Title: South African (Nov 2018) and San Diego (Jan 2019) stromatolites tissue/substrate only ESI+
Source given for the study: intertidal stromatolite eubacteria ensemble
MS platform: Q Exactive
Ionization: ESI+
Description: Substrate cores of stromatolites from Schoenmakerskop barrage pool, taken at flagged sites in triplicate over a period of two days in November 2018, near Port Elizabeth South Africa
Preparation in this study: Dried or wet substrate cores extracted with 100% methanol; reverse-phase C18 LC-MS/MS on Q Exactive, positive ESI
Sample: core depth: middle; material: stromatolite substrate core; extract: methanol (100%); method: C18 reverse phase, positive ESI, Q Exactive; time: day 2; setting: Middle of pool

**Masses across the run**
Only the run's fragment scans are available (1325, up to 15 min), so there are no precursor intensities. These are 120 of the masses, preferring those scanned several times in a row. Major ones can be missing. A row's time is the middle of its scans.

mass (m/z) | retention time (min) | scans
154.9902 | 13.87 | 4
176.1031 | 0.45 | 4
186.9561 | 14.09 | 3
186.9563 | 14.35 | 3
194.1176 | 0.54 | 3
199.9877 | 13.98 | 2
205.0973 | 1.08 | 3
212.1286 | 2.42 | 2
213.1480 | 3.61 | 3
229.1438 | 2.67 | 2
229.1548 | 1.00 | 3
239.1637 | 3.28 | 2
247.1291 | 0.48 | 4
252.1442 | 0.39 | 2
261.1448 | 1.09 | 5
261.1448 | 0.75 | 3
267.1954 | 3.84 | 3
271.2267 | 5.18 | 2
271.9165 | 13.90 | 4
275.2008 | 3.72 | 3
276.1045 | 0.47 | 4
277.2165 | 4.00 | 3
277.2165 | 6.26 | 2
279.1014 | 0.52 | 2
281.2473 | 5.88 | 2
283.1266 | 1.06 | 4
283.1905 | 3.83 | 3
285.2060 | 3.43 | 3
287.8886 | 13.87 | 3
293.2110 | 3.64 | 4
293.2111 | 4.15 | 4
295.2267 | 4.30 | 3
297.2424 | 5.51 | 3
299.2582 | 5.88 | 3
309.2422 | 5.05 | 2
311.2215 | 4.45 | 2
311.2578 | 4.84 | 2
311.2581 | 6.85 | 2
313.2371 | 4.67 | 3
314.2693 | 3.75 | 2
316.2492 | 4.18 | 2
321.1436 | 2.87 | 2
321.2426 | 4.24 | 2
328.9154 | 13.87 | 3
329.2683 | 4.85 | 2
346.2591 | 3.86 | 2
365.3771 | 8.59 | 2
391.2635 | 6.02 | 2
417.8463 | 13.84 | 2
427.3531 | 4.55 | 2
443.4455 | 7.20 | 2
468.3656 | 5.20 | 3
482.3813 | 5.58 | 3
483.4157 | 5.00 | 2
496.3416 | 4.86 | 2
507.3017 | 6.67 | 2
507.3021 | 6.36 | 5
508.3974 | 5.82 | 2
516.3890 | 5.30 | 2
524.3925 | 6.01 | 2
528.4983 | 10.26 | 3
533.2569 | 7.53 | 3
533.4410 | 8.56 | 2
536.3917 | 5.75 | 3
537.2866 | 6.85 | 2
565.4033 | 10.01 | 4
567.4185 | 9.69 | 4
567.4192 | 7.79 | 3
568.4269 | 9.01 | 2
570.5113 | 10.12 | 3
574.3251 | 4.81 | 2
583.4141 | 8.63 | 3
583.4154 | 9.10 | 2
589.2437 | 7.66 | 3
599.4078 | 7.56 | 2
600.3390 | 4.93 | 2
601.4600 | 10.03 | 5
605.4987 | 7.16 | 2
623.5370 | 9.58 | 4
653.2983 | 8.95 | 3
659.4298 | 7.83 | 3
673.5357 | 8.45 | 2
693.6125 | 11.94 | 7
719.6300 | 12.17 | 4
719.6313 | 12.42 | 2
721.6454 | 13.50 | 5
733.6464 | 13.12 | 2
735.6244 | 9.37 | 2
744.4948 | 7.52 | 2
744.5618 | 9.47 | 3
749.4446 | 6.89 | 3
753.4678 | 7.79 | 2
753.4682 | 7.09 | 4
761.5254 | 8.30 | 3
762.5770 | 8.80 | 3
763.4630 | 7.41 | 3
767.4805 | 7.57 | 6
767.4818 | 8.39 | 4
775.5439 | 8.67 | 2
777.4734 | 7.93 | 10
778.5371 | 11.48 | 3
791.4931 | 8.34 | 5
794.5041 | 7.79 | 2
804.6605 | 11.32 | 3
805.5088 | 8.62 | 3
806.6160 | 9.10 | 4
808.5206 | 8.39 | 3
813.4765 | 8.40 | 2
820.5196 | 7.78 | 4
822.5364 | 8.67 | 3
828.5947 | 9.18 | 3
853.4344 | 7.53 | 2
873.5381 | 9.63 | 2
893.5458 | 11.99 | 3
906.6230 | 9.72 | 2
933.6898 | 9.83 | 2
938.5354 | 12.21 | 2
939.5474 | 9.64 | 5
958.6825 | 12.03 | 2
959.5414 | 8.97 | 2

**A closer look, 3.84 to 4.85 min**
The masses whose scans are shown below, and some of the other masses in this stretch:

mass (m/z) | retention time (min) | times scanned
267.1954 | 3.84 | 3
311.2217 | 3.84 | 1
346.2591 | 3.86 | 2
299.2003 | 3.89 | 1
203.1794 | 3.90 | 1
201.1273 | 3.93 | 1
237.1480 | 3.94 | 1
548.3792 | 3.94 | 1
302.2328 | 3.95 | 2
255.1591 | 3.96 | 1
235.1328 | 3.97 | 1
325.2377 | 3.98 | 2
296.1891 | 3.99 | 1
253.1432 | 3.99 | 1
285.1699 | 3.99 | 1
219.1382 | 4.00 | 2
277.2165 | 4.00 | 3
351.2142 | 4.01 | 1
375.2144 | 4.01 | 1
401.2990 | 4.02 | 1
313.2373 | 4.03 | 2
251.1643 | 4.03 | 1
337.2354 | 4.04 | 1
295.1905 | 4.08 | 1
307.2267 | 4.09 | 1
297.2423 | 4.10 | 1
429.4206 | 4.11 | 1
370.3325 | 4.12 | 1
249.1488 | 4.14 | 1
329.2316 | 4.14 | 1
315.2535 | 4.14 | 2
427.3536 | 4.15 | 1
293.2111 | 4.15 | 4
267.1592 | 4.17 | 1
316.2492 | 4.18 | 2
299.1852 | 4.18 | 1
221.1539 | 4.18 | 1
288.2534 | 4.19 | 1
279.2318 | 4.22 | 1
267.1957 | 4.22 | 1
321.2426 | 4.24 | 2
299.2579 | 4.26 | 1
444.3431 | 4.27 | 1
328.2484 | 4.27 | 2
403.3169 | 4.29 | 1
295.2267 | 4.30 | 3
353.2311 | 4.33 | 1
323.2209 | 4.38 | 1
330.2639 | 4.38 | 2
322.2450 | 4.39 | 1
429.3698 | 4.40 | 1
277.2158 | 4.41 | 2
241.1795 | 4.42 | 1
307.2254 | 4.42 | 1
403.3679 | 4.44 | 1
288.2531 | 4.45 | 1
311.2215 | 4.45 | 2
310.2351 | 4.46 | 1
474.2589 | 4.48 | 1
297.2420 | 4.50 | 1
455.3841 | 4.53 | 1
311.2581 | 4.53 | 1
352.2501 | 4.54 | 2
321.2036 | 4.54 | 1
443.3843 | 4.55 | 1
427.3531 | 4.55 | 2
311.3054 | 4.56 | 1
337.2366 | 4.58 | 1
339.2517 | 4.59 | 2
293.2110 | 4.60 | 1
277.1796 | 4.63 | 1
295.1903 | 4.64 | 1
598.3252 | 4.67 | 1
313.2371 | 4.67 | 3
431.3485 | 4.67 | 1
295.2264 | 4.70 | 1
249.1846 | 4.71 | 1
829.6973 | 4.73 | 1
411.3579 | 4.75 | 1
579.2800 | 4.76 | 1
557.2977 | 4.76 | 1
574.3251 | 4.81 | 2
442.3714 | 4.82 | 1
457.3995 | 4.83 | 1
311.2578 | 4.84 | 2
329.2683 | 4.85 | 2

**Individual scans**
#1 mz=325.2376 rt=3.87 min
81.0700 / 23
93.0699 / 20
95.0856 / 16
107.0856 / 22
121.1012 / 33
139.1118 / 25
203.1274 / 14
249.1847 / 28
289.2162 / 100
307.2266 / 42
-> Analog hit: FA 18:2;O3 | [M+H-H2O]+ | delta +14.0157 | +CH2. 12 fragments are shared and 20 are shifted. That gives C19H33O4+. The formula is firmer than the structure.
Fragment ions: 307.2266 C19H31O3+; 289.2162 C19H29O2+; 249.1847 C16H25O2+; 139.1118 C9H15O+; 121.1012 C9H13+; 107.0856 C8H11+; 95.0856 C7H11+; 93.0699 C7H9+; 81.0700 C6H9+

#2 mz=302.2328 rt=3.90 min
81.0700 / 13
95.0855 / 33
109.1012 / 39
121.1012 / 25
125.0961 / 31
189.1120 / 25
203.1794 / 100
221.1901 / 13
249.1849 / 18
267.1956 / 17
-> Ion formula C16H32NO4+; adduct and structure open. (p = 1.00).
Fragment ions: 267.1956 C16H27O3+; 249.1849 C16H25O2+; 221.1901 C15H25O+; 203.1794 C15H23+; 189.1120 C9H17O4+; 125.0961 C8H13O+; 121.1012 C9H13+; 109.1012 C8H13+; 95.0855 C7H11+; 81.0700 C6H9+

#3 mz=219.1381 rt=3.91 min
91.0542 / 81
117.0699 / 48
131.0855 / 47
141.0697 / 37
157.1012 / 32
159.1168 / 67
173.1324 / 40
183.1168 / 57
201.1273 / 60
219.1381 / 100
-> Ion formula C14H19O2+; adduct and structure open. (p = 1.00).
Fragment ions: 219.1381 C14H19O2+ precursor; 201.1273 C14H17O+; 183.1168 C14H15+; 173.1324 C13H17+; 159.1168 C12H15+; 157.1012 C12H13+; 141.0697 C11H9+; 131.0855 C10H11+; 117.0699 C9H9+; 91.0542 C7H7+

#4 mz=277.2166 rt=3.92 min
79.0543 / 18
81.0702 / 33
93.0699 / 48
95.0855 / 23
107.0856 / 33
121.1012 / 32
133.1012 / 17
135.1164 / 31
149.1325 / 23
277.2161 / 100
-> Ion formula C18H29O2+; adduct and structure open. (p = 1.00).
Fragment ions: 277.2161 C18H29O2+ precursor; 149.1325 C11H17+; 135.1164 C10H15+; 133.1012 C10H13+; 121.1012 C9H13+; 107.0856 C8H11+; 95.0855 C7H11+; 93.0699 C7H9+; 81.0702 C6H9+; 79.0543 C6H7+

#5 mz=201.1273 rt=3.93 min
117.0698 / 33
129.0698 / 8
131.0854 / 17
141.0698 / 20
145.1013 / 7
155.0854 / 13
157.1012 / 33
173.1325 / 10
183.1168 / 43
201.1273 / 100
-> Ion formula C14H17O+; adduct and structure open. (p = 1.00).
Fragment ions: 201.1273 C14H17O+ precursor; 183.1168 C14H15+; 173.1325 C13H17+; 157.1012 C12H13+; 155.0854 C12H11+; 145.1013 C11H13+; 141.0698 C11H9+; 131.0854 C10H11+; 129.0698 C10H9+; 117.0698 C9H9+

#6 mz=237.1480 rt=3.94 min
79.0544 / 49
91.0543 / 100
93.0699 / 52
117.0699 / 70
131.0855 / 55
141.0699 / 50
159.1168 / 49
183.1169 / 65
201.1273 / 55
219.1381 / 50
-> Ion formula C14H21O3+; adduct and structure open. (p = 1.00).
Fragment ions: 219.1381 C14H19O2+; 201.1273 C14H17O+; 183.1169 C14H15+; 159.1168 C12H15+; 141.0699 C11H9+; 131.0855 C10H11+; 117.0699 C9H9+; 93.0699 C7H9+; 91.0543 C7H7+; 79.0544 C6H7+

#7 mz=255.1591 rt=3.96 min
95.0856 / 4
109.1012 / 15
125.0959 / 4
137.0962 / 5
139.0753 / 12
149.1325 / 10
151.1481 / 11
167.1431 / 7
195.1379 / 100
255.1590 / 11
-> Ion formula C14H23O4+; adduct and structure open. (p = 0.99).
Fragment ions: 255.1590 C14H23O4+ precursor; 195.1379 C12H19O2+; 167.1431 C11H19O+; 151.1481 C11H19+; 149.1325 C11H17+; 139.0753 C8H11O2+; 137.0962 C9H13O+; 125.0959 C8H13O+; 109.1012 C8H13+; 95.0856 C7H11+

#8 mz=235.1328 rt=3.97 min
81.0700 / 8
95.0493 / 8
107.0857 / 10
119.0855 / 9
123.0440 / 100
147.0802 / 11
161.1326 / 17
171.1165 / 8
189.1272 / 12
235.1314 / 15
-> Ion formula C14H19O3+; adduct and structure open. (p = 1.00).
Fragment ions: 235.1314 C14H19O3+ precursor; 189.1272 C13H17O+; 171.1165 C13H15+; 161.1326 C12H17+; 147.0802 C10H11O+; 123.0440 C7H7O2+; 119.0855 C9H11+; 107.0857 C8H11+; 95.0493 C6H7O+; 81.0700 C6H9+

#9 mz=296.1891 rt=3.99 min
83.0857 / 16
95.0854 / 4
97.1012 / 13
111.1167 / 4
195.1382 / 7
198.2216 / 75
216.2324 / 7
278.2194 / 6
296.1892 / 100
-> Ranked ion formulas (unconfirmed): C13H30NO4S+, score 0.60. If right, neutral C13H29NO4S, [M+H]+. Assuming C13H30NO4S+: fragments: 216.2324 C13H30NO+, 198.2216 C13H28N+, 195.1382 C12H19O2+, 111.1167 C8H15+, 97.1012 C7H13+, 95.0854 C7H11+, 83.0857 C6H11+.

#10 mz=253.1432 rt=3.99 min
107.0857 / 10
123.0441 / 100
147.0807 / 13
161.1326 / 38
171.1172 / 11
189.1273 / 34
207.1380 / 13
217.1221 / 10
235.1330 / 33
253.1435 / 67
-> Ion formula C14H21O4+; adduct and structure open. (p = 1.00).
Fragment ions: 253.1435 C14H21O4+ precursor; 235.1330 C14H19O3+; 217.1221 C14H17O2+; 207.1380 C13H19O2+; 189.1273 C13H17O+; 171.1172 C13H15+; 161.1326 C12H17+; 147.0807 C10H11O+; 123.0441 C7H7O2+; 107.0857 C8H11+

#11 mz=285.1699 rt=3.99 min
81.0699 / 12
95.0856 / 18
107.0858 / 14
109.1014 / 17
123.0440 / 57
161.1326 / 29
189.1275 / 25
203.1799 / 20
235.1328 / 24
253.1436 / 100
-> Ion C15H25O5+, likely [M+H]+ of C15H24O5; structure open. (p = 0.95).
Fragment ions: 253.1436 C14H21O4+; 235.1328 C14H19O3+; 189.1275 C13H17O+; 161.1326 C12H17+; 123.0440 C7H7O2+; 109.1014 C8H13+; 107.0858 C8H11+; 95.0856 C7H11+; 81.0699 C6H9+

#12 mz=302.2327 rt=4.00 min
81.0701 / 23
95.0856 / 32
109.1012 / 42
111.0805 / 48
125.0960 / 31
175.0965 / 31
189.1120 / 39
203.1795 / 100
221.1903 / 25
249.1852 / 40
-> Ion C16H32NO4+, likely [M+NH4]+ of C16H28O4; structure open. (p = 0.87).
Fragment ions: 249.1852 C16H25O2+; 221.1903 C15H25O+; 203.1795 C15H23+; 189.1120 C9H17O4+; 175.0965 C8H15O4+; 125.0960 C8H13O+; 111.0805 C7H11O+; 109.1012 C8H13+; 95.0856 C7H11+; 81.0701 C6H9+

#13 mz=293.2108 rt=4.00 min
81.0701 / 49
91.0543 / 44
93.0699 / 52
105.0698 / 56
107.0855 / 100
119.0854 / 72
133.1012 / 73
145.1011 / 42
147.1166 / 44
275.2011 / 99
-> Ion formula C18H29O3+; adduct and structure open. (p = 1.00). Likely class: Fatty Acyls.
Fragment ions: 275.2011 C18H27O2+; 147.1166 C11H15+; 145.1011 C11H13+; 133.1012 C10H13+; 119.0854 C9H11+; 107.0855 C8H11+; 105.0698 C8H9+; 93.0699 C7H9+; 91.0543 C7H7+; 81.0701 C6H9+

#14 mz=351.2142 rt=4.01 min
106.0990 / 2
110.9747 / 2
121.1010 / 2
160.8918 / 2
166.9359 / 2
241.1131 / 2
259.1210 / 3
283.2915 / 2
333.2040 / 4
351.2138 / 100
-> Tentative composition C18H32NaO5+. This ion alone may not settle the call.

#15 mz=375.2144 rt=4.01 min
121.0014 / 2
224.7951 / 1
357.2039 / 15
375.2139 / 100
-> Tentatively Prostaglandin E2, CCCCCC(O)C=CC1C(O)CC(=O)C1CC=CCCCC(=O)O or a related isomer (C20H32O5, [M+Na]+). (p = 0.52).
Structure candidates for C20H32O5 [M+Na]+, most likely first: Prostaglandin E2, CCCCCC(O)C=CC1C(O)CC(=O)C1CC=CCCCC(=O)O 0.41; PGI2, CCCCCC(O)C=CC1C(O)CC2OC(=CCCCC(=O)O)CC21 0.20; PGD2 (LMFA03010004), CCCCCC(O)C=CC1C(=O)CC(O)C1CC=CCCCC(=O)O 0.09; CCCCCC1C(=O)CC(O)C1C=CC(O)CC=CCCCC(=O)O 0.06; Prostaglandin H2, CCCCCC(O)C=CC1C2CC(OO2)C1CC=CCCCC(=O)O 0.04; something else 0.20
Fragment ions: 375.2139 C20H32NaO5+ precursor; 357.2039 C20H30NaO4+

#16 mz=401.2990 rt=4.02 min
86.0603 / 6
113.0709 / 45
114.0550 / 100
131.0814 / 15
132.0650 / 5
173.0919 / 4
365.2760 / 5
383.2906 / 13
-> Ranked ion formulas (unconfirmed): C21H41N2O5+, score 0.85. If right, neutral C21H40N2O5, [M+H]+. Assuming C21H41N2O5+: assigned product ions: 383.2906 C21H39N2O4+, 173.0919 C7H13N2O3+, 132.0650 C5H10NO3+, 131.0814 C5H11N2O2+, 114.0550 C5H8NO2+, 113.0709 C5H9N2O+, 86.0603 C4H8NO+.

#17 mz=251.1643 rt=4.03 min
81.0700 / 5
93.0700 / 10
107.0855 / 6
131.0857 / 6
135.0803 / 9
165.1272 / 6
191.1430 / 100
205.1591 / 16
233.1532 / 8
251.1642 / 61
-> Ion formula C15H23O3+; adduct and structure open. (p = 1.00).
Fragment ions: 251.1642 C15H23O3+ precursor; 233.1532 C15H21O2+; 205.1591 C14H21O+; 191.1430 C13H19O+; 165.1272 C11H17O+; 135.0803 C9H11O+; 131.0857 C10H11+; 107.0855 C8H11+; 93.0700 C7H9+; 81.0700 C6H9+

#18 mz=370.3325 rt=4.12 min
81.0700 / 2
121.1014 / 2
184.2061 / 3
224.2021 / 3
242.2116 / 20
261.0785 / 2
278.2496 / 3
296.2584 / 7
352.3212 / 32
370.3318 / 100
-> Ion formula C22H44NO3+; adduct and structure open. (p = 0.97).
Structure candidates for C22H43NO3 [M+H]+, most likely first: CCCCCC=CCC(O)CN(CCO)CC(O)CC=CCCCCC 0.10; something else 0.90
Fragment ions: 370.3318 C22H44NO3+ precursor; 352.3212 C22H42NO2+; 296.2584 C18H34NO2+; 242.2116 C14H28NO2+; 184.2061 C12H26N+; 121.1014 C9H13+; 81.0700 C6H9+

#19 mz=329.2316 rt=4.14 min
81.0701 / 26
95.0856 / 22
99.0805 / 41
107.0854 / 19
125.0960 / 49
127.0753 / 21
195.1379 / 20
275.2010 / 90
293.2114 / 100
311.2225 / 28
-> Ion formula C18H33O5+; adduct and structure open. (p = 1.00). Likely class: Fatty Acyls.
Fragment ions: 311.2225 C18H31O4+; 293.2114 C18H29O3+; 275.2010 C18H27O2+; 195.1379 C12H19O2+; 127.0753 C7H11O2+; 125.0960 C8H13O+; 107.0854 C8H11+; 99.0805 C6H11O+; 95.0856 C7H11+; 81.0701 C6H9+

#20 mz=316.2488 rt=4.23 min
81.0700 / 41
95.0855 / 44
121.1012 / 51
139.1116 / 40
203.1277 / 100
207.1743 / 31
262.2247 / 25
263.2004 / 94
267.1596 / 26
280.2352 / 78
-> Tentative composition C17H34NO4+. (p = 0.80).
Fragment ions: 263.2004 C17H27O2+; 207.1743 C14H23O+; 203.1277 C10H19O4+; 139.1116 C9H15O+; 121.1012 C9H13+; 95.0855 C7H11+; 81.0700 C6H9+

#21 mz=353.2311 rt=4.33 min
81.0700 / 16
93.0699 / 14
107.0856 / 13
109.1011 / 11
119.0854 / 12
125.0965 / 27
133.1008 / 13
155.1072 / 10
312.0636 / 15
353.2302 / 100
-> Tentative composition C20H33O5+. (p = 0.84).
Fragment ions: 353.2302 C20H33O5+ precursor; 155.1072 C9H15O2+; 133.1008 C10H13+; 125.0965 C8H13O+; 119.0854 C9H11+; 109.1011 C8H13+; 107.0856 C8H11+; 93.0699 C7H9+; 81.0700 C6H9+

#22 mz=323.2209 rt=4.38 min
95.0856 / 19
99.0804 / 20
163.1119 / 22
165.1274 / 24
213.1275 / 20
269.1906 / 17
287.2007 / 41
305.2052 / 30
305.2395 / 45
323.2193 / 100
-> Mass differences fit 2 H2O to 287.2007. By mass alone: 165.1274 C11H17O+, 163.1119 C11H15O+, 99.0804 C6H11O+, 95.0856 C7H11+.

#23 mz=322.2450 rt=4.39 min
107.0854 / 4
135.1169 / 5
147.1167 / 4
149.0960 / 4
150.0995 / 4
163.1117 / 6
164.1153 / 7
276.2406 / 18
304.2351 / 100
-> Mass differences fit H2O to 304.2351, CH2O2 to 276.2406.

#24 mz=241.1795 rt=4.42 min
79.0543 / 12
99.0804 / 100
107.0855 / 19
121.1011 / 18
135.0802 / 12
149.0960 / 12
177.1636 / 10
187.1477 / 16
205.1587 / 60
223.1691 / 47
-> Tentatively the lipid FA 14:2;O (C14H24O3, [M+H]+). (p = 0.56).
Fragment ions: 223.1691 C14H23O2+; 205.1587 C14H21O+; 187.1477 C14H19+; 177.1636 C13H21+; 121.1011 C9H13+; 107.0855 C8H11+; 99.0804 C6H11O+; 79.0543 C6H7+

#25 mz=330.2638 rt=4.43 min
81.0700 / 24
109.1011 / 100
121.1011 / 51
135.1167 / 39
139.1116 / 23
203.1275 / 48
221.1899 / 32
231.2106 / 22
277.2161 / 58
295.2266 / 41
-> Ion formula C18H36NO4+; adduct and structure open. (p = 1.00).
Fragment ions: 295.2266 C18H31O3+; 277.2161 C18H29O2+; 231.2106 C17H27+; 221.1899 C15H25O+; 203.1275 C10H19O4+; 139.1116 C9H15O+; 135.1167 C10H15+; 121.1011 C9H13+; 109.1011 C8H13+; 81.0700 C6H9+

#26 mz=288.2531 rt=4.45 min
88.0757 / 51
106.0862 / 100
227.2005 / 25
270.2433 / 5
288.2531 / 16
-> [M+H]+ of C16H33NO3: Lauryl diethanolamide, CCCCCCCCCCCC(=O)N(CCO)CCO, or an isomer much like it. (p = 0.99). Likely class: Fatty Acyls.
Structure candidates for C16H33NO3 [M+H]+, most likely first: Lauryl diethanolamide, CCCCCCCCCCCC(=O)N(CCO)CCO 0.16; something else 0.84
Fragment ions: 288.2531 C16H34NO3+ precursor; 270.2433 C16H32NO2+; 227.2005 C14H27O2+; 106.0862 C4H12NO2+; 88.0757 C4H10NO+

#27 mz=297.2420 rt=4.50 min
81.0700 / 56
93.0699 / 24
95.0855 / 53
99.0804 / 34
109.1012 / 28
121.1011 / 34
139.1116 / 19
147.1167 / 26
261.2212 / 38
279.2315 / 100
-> Ion formula C18H33O3+; adduct and structure open. (p = 1.00).
Fragment ions: 279.2315 C18H31O2+; 261.2212 C18H29O+; 147.1167 C11H15+; 139.1116 C9H15O+; 121.1011 C9H13+; 109.1012 C8H13+; 99.0804 C6H11O+; 95.0855 C7H11+; 93.0699 C7H9+; 81.0700 C6H9+

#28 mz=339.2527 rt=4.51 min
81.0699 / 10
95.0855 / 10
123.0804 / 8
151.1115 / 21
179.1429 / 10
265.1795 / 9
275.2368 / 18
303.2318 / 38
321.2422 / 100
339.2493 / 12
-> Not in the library, but it fragments like FA 18:2;O offset by +42.0106 = +C2H2O. (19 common, 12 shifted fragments) Formula C20H34O4, [M+H]+. Treat the relationship as a lead only.
Fragment ions: 339.2493 C20H35O4+ precursor; 321.2422 C20H33O3+; 303.2318 C20H31O2+; 275.2368 C19H31O+; 265.1795 C16H25O3+; 179.1429 C12H19O+; 151.1115 C10H15O+; 123.0804 C8H11O+; 95.0855 C7H11+; 81.0699 C6H9+

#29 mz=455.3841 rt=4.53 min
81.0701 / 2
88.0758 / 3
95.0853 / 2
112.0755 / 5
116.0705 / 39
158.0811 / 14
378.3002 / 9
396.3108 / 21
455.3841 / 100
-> Ion formula C26H51N2O4+; adduct and structure open. (p = 1.00). Likely class: Carboxylic acids and derivatives.
Fragment ions: 455.3841 C26H51N2O4+ precursor; 396.3108 C23H42NO4+; 378.3002 C23H40NO3+; 158.0811 C7H12NO3+; 116.0705 C5H10NO2+; 112.0755 C6H10NO+; 95.0853 C7H11+; 88.0758 C4H10NO+; 81.0701 C6H9+

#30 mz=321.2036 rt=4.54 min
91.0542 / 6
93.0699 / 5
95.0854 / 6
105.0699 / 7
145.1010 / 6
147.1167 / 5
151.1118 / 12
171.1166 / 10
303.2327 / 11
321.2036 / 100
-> Tentative composition C17H30NaO4+. This ion alone may not settle the call. (p = 0.67).
Fragment ions: 321.2036 C17H30NaO4+ precursor; 171.1166 C13H15+; 151.1118 C10H15O+; 147.1167 C11H15+; 145.1010 C11H13+; 105.0699 C8H9+; 95.0854 C7H11+; 93.0699 C7H9+; 91.0542 C7H7+

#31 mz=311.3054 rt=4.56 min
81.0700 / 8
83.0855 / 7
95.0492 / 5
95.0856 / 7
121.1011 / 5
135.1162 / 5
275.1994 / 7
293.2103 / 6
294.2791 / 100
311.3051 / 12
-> Tentatively the lipid FA 16:1 amide of 1,3-diaminopropane (C19H38N2O, [M+H]+). (p = 0.62).
Fragment ions: 311.3051 C19H39N2O+ precursor; 294.2791 C19H36NO+; 135.1162 C10H15+; 121.1011 C9H13+; 95.0856 C7H11+; 95.0492 C6H7O+; 83.0855 C6H11+; 81.0700 C6H9+

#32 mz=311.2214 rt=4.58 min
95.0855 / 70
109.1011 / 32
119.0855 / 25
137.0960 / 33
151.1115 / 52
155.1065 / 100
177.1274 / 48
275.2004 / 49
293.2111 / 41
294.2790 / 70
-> Ion formula C18H31O4+; adduct and structure open. (p = 1.00).
Fragment ions: 293.2111 C18H29O3+; 275.2004 C18H27O2+; 177.1274 C12H17O+; 155.1065 C9H15O2+; 151.1115 C10H15O+; 137.0960 C9H13O+; 119.0855 C9H11+; 109.1011 C8H13+; 95.0855 C7H11+

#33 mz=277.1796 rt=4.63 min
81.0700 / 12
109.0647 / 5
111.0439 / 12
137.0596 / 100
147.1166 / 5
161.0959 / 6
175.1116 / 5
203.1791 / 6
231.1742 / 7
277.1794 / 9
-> Ion formula C17H25O3+; adduct and structure open. (p = 1.00).
Fragment ions: 277.1794 C17H25O3+ precursor; 231.1742 C16H23O+; 203.1791 C15H23+; 175.1116 C12H15O+; 161.0959 C11H13O+; 147.1166 C11H15+; 137.0596 C8H9O2+; 111.0439 C6H7O2+; 109.0647 C7H9O+; 81.0700 C6H9+

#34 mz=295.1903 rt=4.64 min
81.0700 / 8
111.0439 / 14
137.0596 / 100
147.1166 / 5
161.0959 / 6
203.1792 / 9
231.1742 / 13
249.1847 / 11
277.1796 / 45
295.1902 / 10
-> Ion formula C17H27O4+; adduct and structure open. (p = 0.99).
Fragment ions: 295.1902 C17H27O4+ precursor; 277.1796 C17H25O3+; 249.1847 C16H25O2+; 231.1742 C16H23O+; 203.1792 C15H23+; 161.0959 C11H13O+; 147.1166 C11H15+; 137.0596 C8H9O2+; 111.0439 C6H7O2+; 81.0700 C6H9+

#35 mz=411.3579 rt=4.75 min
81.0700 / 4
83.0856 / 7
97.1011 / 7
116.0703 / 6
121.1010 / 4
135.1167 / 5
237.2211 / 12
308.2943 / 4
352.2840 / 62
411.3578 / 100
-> Tentative composition C24H47N2O3+. (p = 0.82). Likely class: Carboxylic acids and derivatives.
Fragment ions: 411.3578 C24H47N2O3+ precursor; 352.2840 C21H38NO3+; 308.2943 C20H38NO+; 237.2211 C16H29O+; 135.1167 C10H15+; 121.1010 C9H13+; 116.0703 C5H10NO2+; 97.1011 C7H13+; 83.0856 C6H11+; 81.0700 C6H9+

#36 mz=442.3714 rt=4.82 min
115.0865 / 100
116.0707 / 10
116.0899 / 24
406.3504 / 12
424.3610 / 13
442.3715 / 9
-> Ion C25H49N2O4+, likely [M+H]+ of C25H48N2O4; structure open. (p = 0.82) Likely class: Carboxylic acids and derivatives. What was isolated is the M+1 isotope of that ion.

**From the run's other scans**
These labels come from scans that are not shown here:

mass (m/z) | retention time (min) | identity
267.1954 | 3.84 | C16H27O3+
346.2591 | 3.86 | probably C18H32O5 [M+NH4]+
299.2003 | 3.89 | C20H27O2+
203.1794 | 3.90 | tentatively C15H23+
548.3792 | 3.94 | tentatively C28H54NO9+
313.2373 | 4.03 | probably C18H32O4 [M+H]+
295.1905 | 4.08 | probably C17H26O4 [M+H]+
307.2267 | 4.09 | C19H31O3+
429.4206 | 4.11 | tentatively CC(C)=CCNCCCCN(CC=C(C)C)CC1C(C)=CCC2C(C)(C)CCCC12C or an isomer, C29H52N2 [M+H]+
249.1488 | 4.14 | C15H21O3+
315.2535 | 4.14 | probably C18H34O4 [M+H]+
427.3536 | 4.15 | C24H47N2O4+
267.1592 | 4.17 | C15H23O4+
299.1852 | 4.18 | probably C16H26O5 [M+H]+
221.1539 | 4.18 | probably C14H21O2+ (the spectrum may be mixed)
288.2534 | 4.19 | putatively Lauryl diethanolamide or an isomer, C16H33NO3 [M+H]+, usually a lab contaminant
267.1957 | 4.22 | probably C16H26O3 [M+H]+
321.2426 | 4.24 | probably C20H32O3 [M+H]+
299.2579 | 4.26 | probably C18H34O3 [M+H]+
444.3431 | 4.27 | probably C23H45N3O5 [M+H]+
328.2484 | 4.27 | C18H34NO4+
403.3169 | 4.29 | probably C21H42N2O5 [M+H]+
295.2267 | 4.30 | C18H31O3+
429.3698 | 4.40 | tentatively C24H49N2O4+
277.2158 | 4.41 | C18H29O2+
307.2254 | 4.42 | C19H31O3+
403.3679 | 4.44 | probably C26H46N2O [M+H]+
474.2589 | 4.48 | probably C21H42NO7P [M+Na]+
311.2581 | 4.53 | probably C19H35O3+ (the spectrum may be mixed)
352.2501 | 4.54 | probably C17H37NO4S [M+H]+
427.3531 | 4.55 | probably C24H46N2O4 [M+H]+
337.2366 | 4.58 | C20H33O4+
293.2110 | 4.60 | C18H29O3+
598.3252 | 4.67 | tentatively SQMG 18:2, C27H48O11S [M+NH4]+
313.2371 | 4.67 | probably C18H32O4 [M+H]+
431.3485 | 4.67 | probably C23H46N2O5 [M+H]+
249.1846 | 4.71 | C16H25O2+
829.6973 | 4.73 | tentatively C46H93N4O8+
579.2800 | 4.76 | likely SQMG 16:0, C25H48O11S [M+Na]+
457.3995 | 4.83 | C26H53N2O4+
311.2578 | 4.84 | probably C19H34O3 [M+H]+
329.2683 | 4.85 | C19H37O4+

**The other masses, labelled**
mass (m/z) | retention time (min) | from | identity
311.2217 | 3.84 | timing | probably [M+H-H2O]+ of the molecule that gives 346.2591 (C18H32O5)
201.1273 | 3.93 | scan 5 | C14H17O+
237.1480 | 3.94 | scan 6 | C14H21O3+
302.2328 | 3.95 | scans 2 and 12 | probably C16H28O4 [M+NH4]+
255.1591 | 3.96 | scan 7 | C14H23O4+
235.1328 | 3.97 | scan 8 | C14H19O3+
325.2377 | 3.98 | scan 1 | C19H33O4+
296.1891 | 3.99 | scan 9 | unknown
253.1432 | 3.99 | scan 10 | C14H21O4+
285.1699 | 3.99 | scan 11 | probably C15H24O5 [M+H]+
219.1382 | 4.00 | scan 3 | C14H19O2+
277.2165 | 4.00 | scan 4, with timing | probably [M+H-2H2O]+ of the molecule that gives 313.2373 (C18H32O4)
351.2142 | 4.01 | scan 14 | tentatively C18H32NaO5+
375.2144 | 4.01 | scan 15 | tentatively Prostaglandin E2 or an isomer, C20H32O5 [M+Na]+
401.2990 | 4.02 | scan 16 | unknown
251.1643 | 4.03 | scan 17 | C15H23O3+
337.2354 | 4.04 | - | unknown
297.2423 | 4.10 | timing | probably [M+H-H2O]+ of the molecule that gives 315.2535 (C18H34O4)
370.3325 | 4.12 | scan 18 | C22H44NO3+
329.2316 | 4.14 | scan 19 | C18H33O5+
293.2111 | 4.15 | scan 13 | C18H29O3+
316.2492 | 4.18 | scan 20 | tentatively C17H34NO4+
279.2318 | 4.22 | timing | probably [M+H-2H2O]+ of the molecule that gives 315.2535 (C18H34O4)
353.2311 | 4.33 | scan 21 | tentatively C20H33O5+
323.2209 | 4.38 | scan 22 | unknown
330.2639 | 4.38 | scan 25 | C18H36NO4+
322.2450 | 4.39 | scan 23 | unknown
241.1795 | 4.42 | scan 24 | tentatively FA 14:2;O, C14H24O3 [M+H]+
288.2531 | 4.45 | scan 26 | Lauryl diethanolamide or an isomer, C16H33NO3 [M+H]+, usually a lab contaminant
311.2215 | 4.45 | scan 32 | C18H31O4+
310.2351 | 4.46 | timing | probably [M+Na]+ of the molecule that gives 288.2531 (Lauryl diethanolamide or an isomer), usually a lab contaminant
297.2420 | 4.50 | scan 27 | C18H33O3+
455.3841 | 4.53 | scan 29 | C26H51N2O4+
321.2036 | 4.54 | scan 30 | tentatively C17H30NaO4+
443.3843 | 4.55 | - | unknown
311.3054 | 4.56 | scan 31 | tentatively FA 16:1 amide of 1,3-diaminopropane, C19H38N2O [M+H]+
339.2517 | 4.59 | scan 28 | probably C20H34O4 [M+H]+
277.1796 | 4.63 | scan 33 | C17H25O3+
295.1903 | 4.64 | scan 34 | C17H27O4+
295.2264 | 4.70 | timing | probably [M+H-H2O]+ of the molecule that gives 313.2371 (C18H32O4)
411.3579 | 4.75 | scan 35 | tentatively C24H47N2O3+
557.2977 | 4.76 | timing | probably [M+H]+ of the molecule that gives 579.2800 (likely SQMG 16:0)
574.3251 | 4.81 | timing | probably [M+NH4]+ of the molecule that gives 579.2800 (likely SQMG 16:0)
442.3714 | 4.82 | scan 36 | perhaps an isotope peak of C25H49N2O4+

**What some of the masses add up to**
- At 3.86 min, 2 masses probably come from one molecule, C18H32O5: 346.2591 [M+NH4]+ and 311.2217 [M+H-H2O]+.
- At 4.03 min, 2 masses probably come from one molecule, C18H32O4: 313.2373 [M+H]+ and 277.2165 [M+H-2H2O]+.
- At 4.14 min, 3 masses probably come from one molecule, C18H34O4: 315.2535 [M+H]+, 297.2423 [M+H-H2O]+ and 279.2318 [M+H-2H2O]+.
- At 4.45 min, 2 masses probably come from one molecule, Lauryl diethanolamide or an isomer (C16H33NO3), usually a lab contaminant: 288.2531 [M+H]+ and 310.2351 [M+Na]+.
- At 4.67 min, 2 masses probably come from one molecule, C18H32O4: 313.2371 [M+H]+ and 295.2264 [M+H-H2O]+.
- At 4.76 min, 3 masses probably come from one molecule, likely SQMG 16:0 (C25H48O11S): 579.2800 [M+Na]+, 557.2977 [M+H]+ and 574.3251 [M+NH4]+.